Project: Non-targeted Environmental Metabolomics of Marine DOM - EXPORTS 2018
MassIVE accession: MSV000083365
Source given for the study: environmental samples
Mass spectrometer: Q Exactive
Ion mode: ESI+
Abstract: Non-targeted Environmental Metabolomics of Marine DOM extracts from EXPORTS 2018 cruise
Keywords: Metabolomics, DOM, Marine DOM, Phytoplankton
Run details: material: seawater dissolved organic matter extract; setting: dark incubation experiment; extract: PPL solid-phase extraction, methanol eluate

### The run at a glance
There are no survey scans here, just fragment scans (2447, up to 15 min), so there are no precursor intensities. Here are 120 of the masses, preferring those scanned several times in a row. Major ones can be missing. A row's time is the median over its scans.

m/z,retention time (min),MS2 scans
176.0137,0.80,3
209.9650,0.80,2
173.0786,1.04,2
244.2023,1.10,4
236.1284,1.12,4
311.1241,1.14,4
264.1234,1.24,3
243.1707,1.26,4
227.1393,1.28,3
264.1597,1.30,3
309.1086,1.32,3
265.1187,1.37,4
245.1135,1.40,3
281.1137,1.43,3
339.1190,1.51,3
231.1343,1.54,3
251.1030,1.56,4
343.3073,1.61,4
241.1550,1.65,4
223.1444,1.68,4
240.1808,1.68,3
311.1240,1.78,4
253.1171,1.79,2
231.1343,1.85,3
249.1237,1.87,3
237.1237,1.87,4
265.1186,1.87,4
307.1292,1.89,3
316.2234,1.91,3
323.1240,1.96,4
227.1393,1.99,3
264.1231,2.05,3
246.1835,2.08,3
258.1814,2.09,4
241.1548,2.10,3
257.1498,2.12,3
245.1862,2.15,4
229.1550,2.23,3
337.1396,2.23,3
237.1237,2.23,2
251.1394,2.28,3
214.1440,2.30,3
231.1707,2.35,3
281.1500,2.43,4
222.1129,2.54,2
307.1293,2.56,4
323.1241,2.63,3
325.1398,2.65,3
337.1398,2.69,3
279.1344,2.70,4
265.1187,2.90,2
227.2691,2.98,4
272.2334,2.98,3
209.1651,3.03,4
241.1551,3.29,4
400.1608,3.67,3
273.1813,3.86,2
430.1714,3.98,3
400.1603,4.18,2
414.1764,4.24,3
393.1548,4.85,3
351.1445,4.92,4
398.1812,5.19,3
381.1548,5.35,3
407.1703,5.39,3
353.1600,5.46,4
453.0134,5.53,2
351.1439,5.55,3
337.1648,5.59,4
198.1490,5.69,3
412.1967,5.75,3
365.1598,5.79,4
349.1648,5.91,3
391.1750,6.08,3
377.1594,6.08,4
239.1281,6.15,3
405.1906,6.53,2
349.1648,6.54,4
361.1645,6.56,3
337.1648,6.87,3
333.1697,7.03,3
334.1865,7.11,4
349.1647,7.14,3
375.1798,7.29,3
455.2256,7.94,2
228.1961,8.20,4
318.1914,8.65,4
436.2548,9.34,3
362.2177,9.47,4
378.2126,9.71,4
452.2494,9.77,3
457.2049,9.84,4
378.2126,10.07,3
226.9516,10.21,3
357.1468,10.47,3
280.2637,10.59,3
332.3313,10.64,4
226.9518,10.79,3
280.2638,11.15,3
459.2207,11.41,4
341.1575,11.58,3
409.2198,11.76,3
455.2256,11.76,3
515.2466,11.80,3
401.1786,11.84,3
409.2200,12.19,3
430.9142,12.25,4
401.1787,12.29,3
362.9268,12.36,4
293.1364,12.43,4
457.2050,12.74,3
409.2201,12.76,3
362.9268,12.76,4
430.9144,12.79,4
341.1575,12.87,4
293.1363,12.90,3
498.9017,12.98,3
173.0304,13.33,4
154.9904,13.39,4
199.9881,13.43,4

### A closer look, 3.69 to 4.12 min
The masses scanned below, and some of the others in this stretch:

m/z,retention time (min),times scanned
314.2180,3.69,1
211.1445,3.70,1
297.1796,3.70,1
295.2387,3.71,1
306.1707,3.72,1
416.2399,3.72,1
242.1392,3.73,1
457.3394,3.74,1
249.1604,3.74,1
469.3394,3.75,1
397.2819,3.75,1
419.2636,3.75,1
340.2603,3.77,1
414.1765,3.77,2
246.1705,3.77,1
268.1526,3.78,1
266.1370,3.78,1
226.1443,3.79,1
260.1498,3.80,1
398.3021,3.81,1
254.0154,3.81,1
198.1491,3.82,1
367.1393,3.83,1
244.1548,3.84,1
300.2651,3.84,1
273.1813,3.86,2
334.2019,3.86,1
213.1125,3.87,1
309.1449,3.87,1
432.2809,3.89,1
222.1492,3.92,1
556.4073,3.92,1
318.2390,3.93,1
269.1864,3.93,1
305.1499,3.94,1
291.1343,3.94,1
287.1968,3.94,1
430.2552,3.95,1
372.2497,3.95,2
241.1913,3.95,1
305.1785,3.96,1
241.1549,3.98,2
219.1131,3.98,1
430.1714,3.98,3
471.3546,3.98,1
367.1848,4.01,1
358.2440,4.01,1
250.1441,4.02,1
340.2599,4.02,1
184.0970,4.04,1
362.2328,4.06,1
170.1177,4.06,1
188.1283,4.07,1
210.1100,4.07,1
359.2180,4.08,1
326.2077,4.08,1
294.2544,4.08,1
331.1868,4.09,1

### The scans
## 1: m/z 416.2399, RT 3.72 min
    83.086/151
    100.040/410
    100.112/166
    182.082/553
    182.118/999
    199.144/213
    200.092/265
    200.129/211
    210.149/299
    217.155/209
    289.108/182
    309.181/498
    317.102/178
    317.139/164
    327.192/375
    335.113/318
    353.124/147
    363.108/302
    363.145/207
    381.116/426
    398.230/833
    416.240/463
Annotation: Tentative composition C19H34N3O7+. (p = 0.56).
Annotated peaks:
  83.086 C6H11+
  100.040 C4H6NO2+
  100.112 C6H14N+
  182.082 C9H12NO3+
  182.118 C10H16NO2+
  199.144 C10H19N2O2+
  200.092 C9H14NO4+
  200.129 C10H18NO3+
  210.149 C12H20NO2+
  217.155 C10H21N2O3+
  309.181 C16H25N2O4+
  327.192 C16H27N2O5+
  398.230 C19H32N3O6+
  416.240 precursor

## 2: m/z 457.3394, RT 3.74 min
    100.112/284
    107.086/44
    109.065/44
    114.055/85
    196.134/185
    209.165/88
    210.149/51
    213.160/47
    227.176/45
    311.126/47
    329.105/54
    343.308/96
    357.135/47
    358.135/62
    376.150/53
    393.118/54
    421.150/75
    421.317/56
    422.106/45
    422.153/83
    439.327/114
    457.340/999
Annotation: Likely formula C23H44N4O5 ([M+H]+, ion C23H45N4O5+). This scan alone may not settle the call. (p = 0.91).
Annotated peaks:
  100.112 C6H14N+
  107.086 C8H11+
  109.065 C7H9O+
  114.055 C5H8NO2+
  196.134 C11H18NO2+
  209.165 C12H21N2O+
  210.149 C12H20NO2+
  213.160 C11H21N2O2+
  227.176 C12H23N2O2+
  421.317 C23H41N4O3+
  439.327 C23H43N4O4+
  457.340 precursor

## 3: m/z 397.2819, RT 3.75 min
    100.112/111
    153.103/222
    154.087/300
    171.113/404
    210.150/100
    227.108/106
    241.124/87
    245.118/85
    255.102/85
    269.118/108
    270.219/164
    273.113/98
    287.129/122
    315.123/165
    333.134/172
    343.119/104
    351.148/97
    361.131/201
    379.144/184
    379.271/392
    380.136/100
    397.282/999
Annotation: Tentative composition C20H37N4O4+.

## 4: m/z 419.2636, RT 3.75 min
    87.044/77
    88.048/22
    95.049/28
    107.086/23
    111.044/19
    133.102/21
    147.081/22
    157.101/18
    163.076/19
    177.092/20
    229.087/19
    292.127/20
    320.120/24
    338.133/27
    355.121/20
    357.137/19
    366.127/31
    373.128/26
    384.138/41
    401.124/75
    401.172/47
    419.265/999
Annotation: Tentative composition C20H36N4NaO4+. Another ion of the same compound would help confirm this.

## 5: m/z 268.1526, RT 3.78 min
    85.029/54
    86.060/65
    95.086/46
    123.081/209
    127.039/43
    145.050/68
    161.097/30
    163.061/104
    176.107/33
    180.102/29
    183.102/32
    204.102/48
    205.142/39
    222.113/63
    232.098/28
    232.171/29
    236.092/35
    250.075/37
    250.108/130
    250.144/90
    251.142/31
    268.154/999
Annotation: Small ions: 163.061 C6H11O5+, 145.050 C6H9O4+, 95.086 C7H11+, 86.060 C4H8NO+, 85.029 C4H5O2+.

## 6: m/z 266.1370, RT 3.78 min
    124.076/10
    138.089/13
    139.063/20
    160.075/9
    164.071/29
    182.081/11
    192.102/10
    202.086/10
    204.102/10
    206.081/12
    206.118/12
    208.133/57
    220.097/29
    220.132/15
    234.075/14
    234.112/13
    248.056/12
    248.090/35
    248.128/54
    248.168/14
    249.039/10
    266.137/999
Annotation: Tentative composition C12H21NNaO4+. Another ion of the same compound would help confirm this.

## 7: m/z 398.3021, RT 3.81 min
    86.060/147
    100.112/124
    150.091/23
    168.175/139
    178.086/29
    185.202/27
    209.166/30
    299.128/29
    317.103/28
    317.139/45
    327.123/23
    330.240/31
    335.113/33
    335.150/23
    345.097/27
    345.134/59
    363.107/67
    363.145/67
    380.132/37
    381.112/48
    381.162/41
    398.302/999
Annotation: Neutral losses: C5H8 to 330.240. Ranked ion formulas (unconfirmed): C21H40N3O4+ 0.67. Top candidate: [M+H]+ of C21H39N3O4. If C21H40N3O4+: fragments: 330.240 C16H32N3O4+, 209.166 C12H21N2O+, 185.202 C11H25N2+, 178.086 C10H12NO2+, 168.175 C11H22N+, 150.091 C9H12NO+, 100.112 C6H14N+, 86.060 C4H8NO+.

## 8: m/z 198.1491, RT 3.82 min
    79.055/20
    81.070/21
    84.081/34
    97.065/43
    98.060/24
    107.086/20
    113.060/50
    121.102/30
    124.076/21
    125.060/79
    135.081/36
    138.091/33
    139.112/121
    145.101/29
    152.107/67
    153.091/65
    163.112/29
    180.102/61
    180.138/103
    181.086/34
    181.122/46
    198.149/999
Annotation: Tentative composition C11H20NO2+. (p = 0.89).
Annotated peaks:
  79.055 C6H7+
  81.070 C6H9+
  84.081 C5H10N+
  97.065 C6H9O+
  98.060 C5H8NO+
  107.086 C8H11+
  113.060 C6H9O2+
  121.102 C9H13+
  124.076 C7H10NO+
  125.060 C7H9O2+
  135.081 C9H11O+
  138.091 C8H12NO+
  139.112 C9H15O+
  145.101 C11H13+
  152.107 C9H14NO+
  153.091 C9H13O2+
  163.112 C11H15O+
  180.138 C11H18NO+
  181.122 C11H17O2+
  198.149 precursor

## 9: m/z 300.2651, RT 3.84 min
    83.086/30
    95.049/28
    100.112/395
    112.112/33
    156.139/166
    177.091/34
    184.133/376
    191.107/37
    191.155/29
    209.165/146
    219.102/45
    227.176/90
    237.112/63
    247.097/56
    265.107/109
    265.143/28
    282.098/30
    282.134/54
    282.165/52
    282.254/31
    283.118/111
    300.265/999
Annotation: Ranked ion formulas (unconfirmed): C16H34N3O2+ 0.56. Top candidate: [M+H]+ of C16H33N3O2. If C16H34N3O2+: peaks explained: 282.254 C16H32N3O+, 227.176 C12H23N2O2+, 184.133 C10H18NO2+, 156.139 C9H18NO+, 112.112 C7H14N+, 100.112 C6H14N+, 95.049 C6H7O+, 83.086 C6H11+.

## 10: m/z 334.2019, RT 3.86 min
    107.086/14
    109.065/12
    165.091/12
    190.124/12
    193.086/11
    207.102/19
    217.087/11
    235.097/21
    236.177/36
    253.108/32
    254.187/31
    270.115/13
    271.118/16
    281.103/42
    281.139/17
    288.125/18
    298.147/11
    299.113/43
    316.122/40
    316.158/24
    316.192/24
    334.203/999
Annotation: Tentative composition C19H28NO4+. (p = 0.85).
Annotated peaks:
  107.086 C8H11+
  109.065 C7H9O+
  165.091 C10H13O2+
  190.124 C12H16NO+
  193.086 C11H13O3+
  207.102 C12H15O3+
  217.087 C13H13O3+
  235.097 C13H15O4+
  236.177 C15H24O2+•
  316.192 C19H26NO3+
  334.203 precursor

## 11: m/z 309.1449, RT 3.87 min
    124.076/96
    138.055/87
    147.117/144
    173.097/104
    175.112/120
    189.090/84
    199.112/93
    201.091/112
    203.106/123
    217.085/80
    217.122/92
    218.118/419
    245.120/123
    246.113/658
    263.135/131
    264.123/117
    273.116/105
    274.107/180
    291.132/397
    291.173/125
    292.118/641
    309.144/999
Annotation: The ion is C15H21N2O5+. (p = 0.99).
Annotated peaks:
  124.076 C7H10NO+
  138.055 C7H8NO2+
  147.117 C11H15+
  173.097 C12H13O+
  175.112 C12H15O+
  199.112 C14H15O+
  201.091 C13H13O2+
  203.106 C13H15O2+
  217.085 C13H13O3+
  217.122 C14H17O2+
  218.118 C13H16NO2+
  246.113 C14H16NO3+
  264.123 C14H18NO4+
  274.107 C15H16NO4+
  292.118 C15H18NO5+
  309.144 precursor

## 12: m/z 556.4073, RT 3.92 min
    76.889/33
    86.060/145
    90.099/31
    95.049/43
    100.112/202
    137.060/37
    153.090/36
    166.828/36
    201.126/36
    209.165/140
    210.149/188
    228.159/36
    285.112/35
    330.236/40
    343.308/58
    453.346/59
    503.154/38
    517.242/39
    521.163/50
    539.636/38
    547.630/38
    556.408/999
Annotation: Small ions: 137.060 C8H9O2+, 100.112 C6H14N+, 95.049 C6H7O+, 86.060 C4H8NO+.

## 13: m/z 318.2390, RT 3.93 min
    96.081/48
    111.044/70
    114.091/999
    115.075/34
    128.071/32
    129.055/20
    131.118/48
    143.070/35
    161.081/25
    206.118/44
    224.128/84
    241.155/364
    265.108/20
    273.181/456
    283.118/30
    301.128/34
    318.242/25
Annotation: Likely formula C15H28N2O4 ([M+NH4]+, ion C15H32N3O4+). (p = 0.75).
Annotated peaks:
  96.081 C6H10N+
  111.044 C6H7O2+
  114.091 C6H12NO+
  131.118 C6H15N2O+
  241.155 C12H21N2O3+
  273.181 C13H25N2O4+
  318.242 precursor

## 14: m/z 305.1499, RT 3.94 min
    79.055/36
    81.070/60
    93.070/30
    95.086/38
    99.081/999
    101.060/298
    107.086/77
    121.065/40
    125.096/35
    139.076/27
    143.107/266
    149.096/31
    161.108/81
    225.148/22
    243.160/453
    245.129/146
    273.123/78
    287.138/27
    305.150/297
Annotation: Tentative composition C16H21N2O4+. (p = 0.75).
Annotated peaks:
  81.070 C6H9+
  99.081 C6H11O+
  101.060 C5H9O2+
  107.086 C8H11+
  121.065 C8H9O+
  143.107 C8H15O2+
  161.108 C10H13N2+
  245.129 C14H17N2O2+
  273.123 C15H17N2O3+
  305.150 precursor

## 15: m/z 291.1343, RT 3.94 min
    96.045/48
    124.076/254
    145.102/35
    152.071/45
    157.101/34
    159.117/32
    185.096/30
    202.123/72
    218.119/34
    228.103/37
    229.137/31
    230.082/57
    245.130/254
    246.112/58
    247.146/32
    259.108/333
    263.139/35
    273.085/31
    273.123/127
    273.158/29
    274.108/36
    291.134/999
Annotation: The ion is C15H19N2O4+. (p = 0.99).
Annotated peaks:
  96.045 C5H6NO+
  124.076 C7H10NO+
  145.102 C11H13+
  152.071 C8H10NO2+
  157.101 C12H13+
  159.117 C12H15+
  185.096 C13H13O+
  202.123 C13H16NO+
  228.103 C14H14NO2+
  230.082 C13H12NO3+
  259.108 C14H15N2O3+
  263.139 C14H19N2O3+
  273.123 C15H17N2O3+
  274.108 C15H16NO4+
  291.134 precursor

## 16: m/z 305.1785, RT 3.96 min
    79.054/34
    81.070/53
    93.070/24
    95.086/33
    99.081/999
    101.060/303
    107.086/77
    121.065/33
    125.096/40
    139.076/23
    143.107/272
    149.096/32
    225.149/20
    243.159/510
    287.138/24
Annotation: Ranked ion formulas (unconfirmed): C15H29O4S+ 0.72. Top candidate: [M+H]+ of C15H28O4S. If C15H29O4S+: fragment formulas: 243.159 C13H23O4+, 143.107 C8H15O2+, 107.086 C8H11+, 101.060 C5H9O2+, 99.081 C6H11O+, 81.070 C6H9+.

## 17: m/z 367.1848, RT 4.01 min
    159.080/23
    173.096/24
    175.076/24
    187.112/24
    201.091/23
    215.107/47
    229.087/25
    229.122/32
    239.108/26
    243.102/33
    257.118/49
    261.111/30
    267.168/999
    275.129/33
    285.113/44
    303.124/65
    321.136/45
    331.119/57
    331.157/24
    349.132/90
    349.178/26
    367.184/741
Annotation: Likely formula C16H28N2O6 ([M+Na]+, ion C16H28N2NaO6+). Another ion of the same compound would help confirm this. (p = 0.90).
Annotated peaks:
  215.107 C14H15O2+
  267.168 C12H24N2NaO3+
  367.184 precursor

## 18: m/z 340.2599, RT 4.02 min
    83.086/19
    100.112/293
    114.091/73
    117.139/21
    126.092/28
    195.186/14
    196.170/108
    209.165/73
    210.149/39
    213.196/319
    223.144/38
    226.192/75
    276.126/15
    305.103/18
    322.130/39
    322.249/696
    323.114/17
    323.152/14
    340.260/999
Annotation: Likely formula C18H33N3O3 ([M+H]+, ion C18H34N3O3+). (p = 0.92). Class: Lactams.
Ranked candidates for C18H33N3O3 [M+H]+:
  O=C1CCCCCNC(=O)CCCCC(=O)NCCCCCCN1 (in silico) (0.17)
  O=C1CCCCCNC(=O)CCCCCNC(=O)CCCCCN1 (0.12)
  none of these (0.71)
Annotated peaks:
  100.112 C6H14N+
  114.091 C6H12NO+
  196.170 C12H22NO+
  209.165 C12H21N2O+
  210.149 C12H20NO2+
  213.196 C12H25N2O+
  223.144 C12H19N2O2+
  226.192 C12H24N3O+
  322.249 C18H32N3O2+
  340.260 precursor

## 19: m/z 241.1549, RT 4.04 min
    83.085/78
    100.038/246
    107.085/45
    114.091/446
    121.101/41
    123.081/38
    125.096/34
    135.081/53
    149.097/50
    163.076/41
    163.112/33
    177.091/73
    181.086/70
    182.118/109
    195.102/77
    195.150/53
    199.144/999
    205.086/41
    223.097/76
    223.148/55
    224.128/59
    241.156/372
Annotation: Likely formula C12H20N2O3 ([M+H]+, ion C12H21N2O3+). (p = 0.76).
Annotated peaks:
  107.085 C8H11+
  114.091 C6H12NO+
  121.101 C9H13+
  135.081 C9H11O+
  149.097 C10H13O+
  163.076 C10H11O2+
  177.091 C11H13O2+
  181.086 C10H13O3+
  182.118 C10H16NO2+
  195.102 C11H15O3+
  195.150 C11H19N2O+
  199.144 C10H19N2O2+
  224.128 C12H18NO3+
  241.156 precursor

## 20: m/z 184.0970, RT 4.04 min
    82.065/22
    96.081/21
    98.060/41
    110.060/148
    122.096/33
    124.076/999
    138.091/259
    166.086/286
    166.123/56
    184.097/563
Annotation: The ion is C9H14NO3+. (p = 1.00).
Annotated peaks:
  98.060 C5H8NO+
  110.060 C6H8NO+
  124.076 C7H10NO+
  138.091 C8H12NO+
  166.086 C9H12NO2+
  184.097 precursor

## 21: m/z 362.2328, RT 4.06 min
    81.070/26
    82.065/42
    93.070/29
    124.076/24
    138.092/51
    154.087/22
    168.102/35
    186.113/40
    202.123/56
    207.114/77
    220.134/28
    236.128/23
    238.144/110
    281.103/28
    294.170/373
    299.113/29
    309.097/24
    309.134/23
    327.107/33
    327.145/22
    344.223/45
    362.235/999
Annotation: Likely formula C21H31NO4 ([M+H]+, ion C21H32NO4+). (p = 0.80).
Annotated peaks:
  81.070 C6H9+
  82.065 C5H8N+
  93.070 C7H9+
  124.076 C7H10NO+
  138.092 C8H12NO+
  154.087 C8H12NO2+
  168.102 C9H14NO2+
  186.113 C9H16NO3+
  202.123 C13H16NO+
  220.134 C13H18NO2+
  236.128 C13H18NO3+
  238.144 C13H20NO3+
  294.170 C16H24NO4+
  344.223 C21H30NO3+
  362.235 precursor

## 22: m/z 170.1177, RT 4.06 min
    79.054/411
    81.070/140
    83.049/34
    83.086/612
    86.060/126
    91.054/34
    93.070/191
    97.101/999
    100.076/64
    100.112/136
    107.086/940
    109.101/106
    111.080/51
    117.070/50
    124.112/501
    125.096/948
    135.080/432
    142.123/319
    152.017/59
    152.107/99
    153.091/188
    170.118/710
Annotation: The ion is C9H16NO2+. (p = 1.00).
Annotated peaks:
  79.054 C6H7+
  81.070 C6H9+
  83.086 C6H11+
  86.060 C4H8NO+
  93.070 C7H9+
  97.101 C7H13+
  100.076 C5H10NO+
  100.112 C6H14N+
  107.086 C8H11+
  109.101 C8H13+
  111.080 C7H11O+
  117.070 C9H9+
  124.112 C8H14N+
  125.096 C8H13O+
  135.080 C9H11O+
  142.123 C8H16NO+
  152.107 C9H14NO+
  153.091 C9H13O2+
  170.118 precursor

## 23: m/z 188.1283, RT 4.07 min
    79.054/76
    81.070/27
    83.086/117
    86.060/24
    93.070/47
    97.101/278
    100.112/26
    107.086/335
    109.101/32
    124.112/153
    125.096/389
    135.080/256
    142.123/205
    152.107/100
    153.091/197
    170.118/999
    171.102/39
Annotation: Tentatively 9-amino-9-oxononanoic acid, NC(=O)CCCCCCCC(=O)O (C9H17NO3, [M+H]+). (p = 0.53). Class: Fatty Acyls.
Ranked candidates for C9H17NO3 [M+H]+:
  9-amino-9-oxononanoic acid, NC(=O)CCCCCCCC(=O)O (0.53)
  8-amino-7-oxononanoic acid, CC(N)C(=O)CCCCCC(=O)O (0.07)
  8-amino-2-methyl-8-oxooctanoic acid, CC(CCCCCC(N)=O)C(=O)O (0.05)
  none of these (0.35)
Annotated peaks:
  79.054 C6H7+
  83.086 C6H11+
  93.070 C7H9+
  97.101 C7H13+
  107.086 C8H11+
  124.112 C8H14N+
  125.096 C8H13O+
  135.080 C9H11O+
  142.123 C8H16NO+
  152.107 C9H14NO+
  153.091 C9H13O2+
  170.118 C9H16NO2+

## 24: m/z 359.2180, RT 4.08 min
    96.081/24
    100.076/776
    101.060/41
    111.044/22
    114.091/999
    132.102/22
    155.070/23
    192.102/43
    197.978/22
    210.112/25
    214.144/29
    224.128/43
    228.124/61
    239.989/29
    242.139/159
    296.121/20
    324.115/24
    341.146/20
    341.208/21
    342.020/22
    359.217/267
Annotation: Likely formula C17H30N2O6 ([M+H]+, ion C17H31N2O6+). (p = 0.95). Class: Carboxylic acids and derivatives.
Ranked candidates for C17H30N2O6 [M+H]+:
  O=C(O)CCCCCNC(=O)CCCCC(=O)NCCCCC(=O)O (in silico) (0.15)
  none of these (0.85)
Annotated peaks:
  100.076 C5H10NO+
  101.060 C5H9O2+
  114.091 C6H12NO+
  192.102 C11H14NO2+
  224.128 C12H18NO3+
  228.124 C11H18NO4+
  242.139 C12H20NO4+
  359.217 precursor

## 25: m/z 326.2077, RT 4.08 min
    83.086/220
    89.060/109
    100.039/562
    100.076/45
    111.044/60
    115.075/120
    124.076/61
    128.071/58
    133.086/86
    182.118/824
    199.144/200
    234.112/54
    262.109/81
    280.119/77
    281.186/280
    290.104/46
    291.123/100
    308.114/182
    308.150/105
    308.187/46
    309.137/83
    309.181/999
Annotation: The ion is C16H28N3O4+. (p = 0.98). Class: Carboxylic acids and derivatives.
Annotated peaks:
  83.086 C6H11+
  100.039 C4H6NO2+
  100.076 C5H10NO+
  111.044 C6H7O2+
  115.075 C6H11O2+
  124.076 C7H10NO+
  128.071 C6H10NO2+
  182.118 C10H16NO2+
  199.144 C10H19N2O2+
  234.112 C13H16NO3+
  281.186 C15H25N2O3+
  309.181 C16H25N2O4+

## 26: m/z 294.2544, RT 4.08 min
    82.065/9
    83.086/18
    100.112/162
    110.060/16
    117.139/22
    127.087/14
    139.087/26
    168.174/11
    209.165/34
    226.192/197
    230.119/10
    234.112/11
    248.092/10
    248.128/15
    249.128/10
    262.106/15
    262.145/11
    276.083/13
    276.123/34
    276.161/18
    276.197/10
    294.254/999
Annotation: Likely formula C17H31N3O ([M+H]+, ion C17H32N3O+). (p = 0.82).
Annotated peaks:
  82.065 C5H8N+
  83.086 C6H11+
  100.112 C6H14N+
  110.060 C6H8NO+
  117.139 C6H17N2+
  127.087 C6H11N2O+
  139.087 C7H11N2O+
  168.174 C11H22N+
  209.165 C12H21N2O+
  226.192 C12H24N3O+
  294.254 precursor

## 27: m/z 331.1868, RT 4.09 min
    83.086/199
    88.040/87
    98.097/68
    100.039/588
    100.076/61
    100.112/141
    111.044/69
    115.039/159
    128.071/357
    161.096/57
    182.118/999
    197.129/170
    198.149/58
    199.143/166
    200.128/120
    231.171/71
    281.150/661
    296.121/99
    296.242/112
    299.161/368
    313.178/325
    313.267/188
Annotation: Likely formula C15H26N2O6 ([M+H]+, ion C15H27N2O6+). (p = 0.94).
Annotated peaks:
  83.086 C6H11+
  88.040 C3H6NO2+
  98.097 C6H12N+
  100.039 C4H6NO2+
  100.076 C5H10NO+
  100.112 C6H14N+
  111.044 C6H7O2+
  115.039 C5H7O3+
  128.071 C6H10NO2+
  161.096 C11H13O+
  182.118 C10H16NO2+
  197.129 C10H17N2O2+
  198.149 C11H20NO2+
  200.128 C10H18NO3+
  231.171 C11H23N2O3+
  281.150 C14H21N2O4+
  299.161 C14H23N2O5+

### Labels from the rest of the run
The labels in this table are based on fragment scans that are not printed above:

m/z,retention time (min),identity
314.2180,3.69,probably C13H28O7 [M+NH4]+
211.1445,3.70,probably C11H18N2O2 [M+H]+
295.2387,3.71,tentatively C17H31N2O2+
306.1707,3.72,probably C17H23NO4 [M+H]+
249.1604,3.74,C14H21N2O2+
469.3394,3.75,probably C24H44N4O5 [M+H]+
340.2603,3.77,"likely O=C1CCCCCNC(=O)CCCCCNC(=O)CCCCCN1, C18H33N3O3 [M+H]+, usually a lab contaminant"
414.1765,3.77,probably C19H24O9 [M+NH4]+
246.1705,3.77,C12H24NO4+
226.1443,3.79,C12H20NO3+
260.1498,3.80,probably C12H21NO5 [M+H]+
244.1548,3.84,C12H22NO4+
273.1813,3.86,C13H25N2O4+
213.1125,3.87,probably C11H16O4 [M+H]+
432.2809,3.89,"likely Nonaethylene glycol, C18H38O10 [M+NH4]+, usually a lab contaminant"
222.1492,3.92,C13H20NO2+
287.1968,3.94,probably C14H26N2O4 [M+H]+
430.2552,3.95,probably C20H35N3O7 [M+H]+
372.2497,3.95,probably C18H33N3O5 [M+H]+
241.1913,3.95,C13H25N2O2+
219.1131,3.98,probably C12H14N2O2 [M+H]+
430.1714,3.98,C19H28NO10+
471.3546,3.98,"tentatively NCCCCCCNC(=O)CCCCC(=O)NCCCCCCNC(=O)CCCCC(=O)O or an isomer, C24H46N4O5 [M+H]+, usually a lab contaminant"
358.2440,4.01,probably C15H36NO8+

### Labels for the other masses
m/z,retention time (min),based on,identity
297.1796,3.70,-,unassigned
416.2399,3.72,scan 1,tentatively C19H34N3O7+
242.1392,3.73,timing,probably [M+H-H2O]+ of the molecule that gives 260.1498 (C12H21NO5)
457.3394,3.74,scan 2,probably C23H44N4O5 [M+H]+
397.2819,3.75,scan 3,tentatively C20H37N4O4+
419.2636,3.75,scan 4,tentatively C20H36N4NaO4+
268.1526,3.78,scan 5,unassigned
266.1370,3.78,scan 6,tentatively C12H21NNaO4+
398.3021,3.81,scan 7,unassigned
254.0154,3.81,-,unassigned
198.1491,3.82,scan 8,tentatively C11H20NO2+
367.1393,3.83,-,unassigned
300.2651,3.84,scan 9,unassigned
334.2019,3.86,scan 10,tentatively C19H28NO4+
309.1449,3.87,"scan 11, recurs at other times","C15H21N2O5+ (perhaps background, or a peak's tail)"
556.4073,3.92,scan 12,unassigned
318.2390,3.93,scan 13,probably C15H28N2O4 [M+NH4]+
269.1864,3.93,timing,probably [M+H-H2O]+ of the molecule that gives 287.1968 (C14H26N2O4)
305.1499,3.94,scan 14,tentatively C16H21N2O4+
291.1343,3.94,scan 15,C15H19N2O4+
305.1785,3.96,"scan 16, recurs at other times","unassigned (perhaps background, or a peak's tail)"
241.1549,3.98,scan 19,probably C12H20N2O3 [M+H]+
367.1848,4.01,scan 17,probably C16H28N2O6 [M+Na]+
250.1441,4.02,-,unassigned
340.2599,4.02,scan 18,probably C18H33N3O3 [M+H]+
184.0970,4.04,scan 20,C9H14NO3+
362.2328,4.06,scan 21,probably C21H31NO4 [M+H]+
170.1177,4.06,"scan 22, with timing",probably [M+H-H2O]+ of the molecule that gives 188.1283 (tentatively 9-amino-9-oxononanoic acid)
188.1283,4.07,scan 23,"tentatively 9-amino-9-oxononanoic acid, C9H17NO3 [M+H]+"
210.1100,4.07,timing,probably [M+Na]+ of the molecule that gives 188.1283 (tentatively 9-amino-9-oxononanoic acid)
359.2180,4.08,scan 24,probably C17H30N2O6 [M+H]+
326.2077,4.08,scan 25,C16H28N3O4+
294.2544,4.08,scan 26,probably C17H31N3O [M+H]+
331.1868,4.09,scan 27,probably C15H26N2O6 [M+H]+

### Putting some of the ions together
- At 3.80 min, 2 masses probably come from one molecule, C12H21NO5: 260.1498 [M+H]+ and 242.1392 [M+H-H2O]+.
- At 3.94 min, 2 masses probably come from one molecule, C14H26N2O4: 287.1968 [M+H]+ and 269.1864 [M+H-H2O]+.
- At 4.07 min, 3 masses probably come from one molecule, tentatively 9-amino-9-oxononanoic acid (C9H17NO3): 188.1283 [M+H]+, 210.1100 [M+Na]+ and 170.1177 [M+H-H2O]+.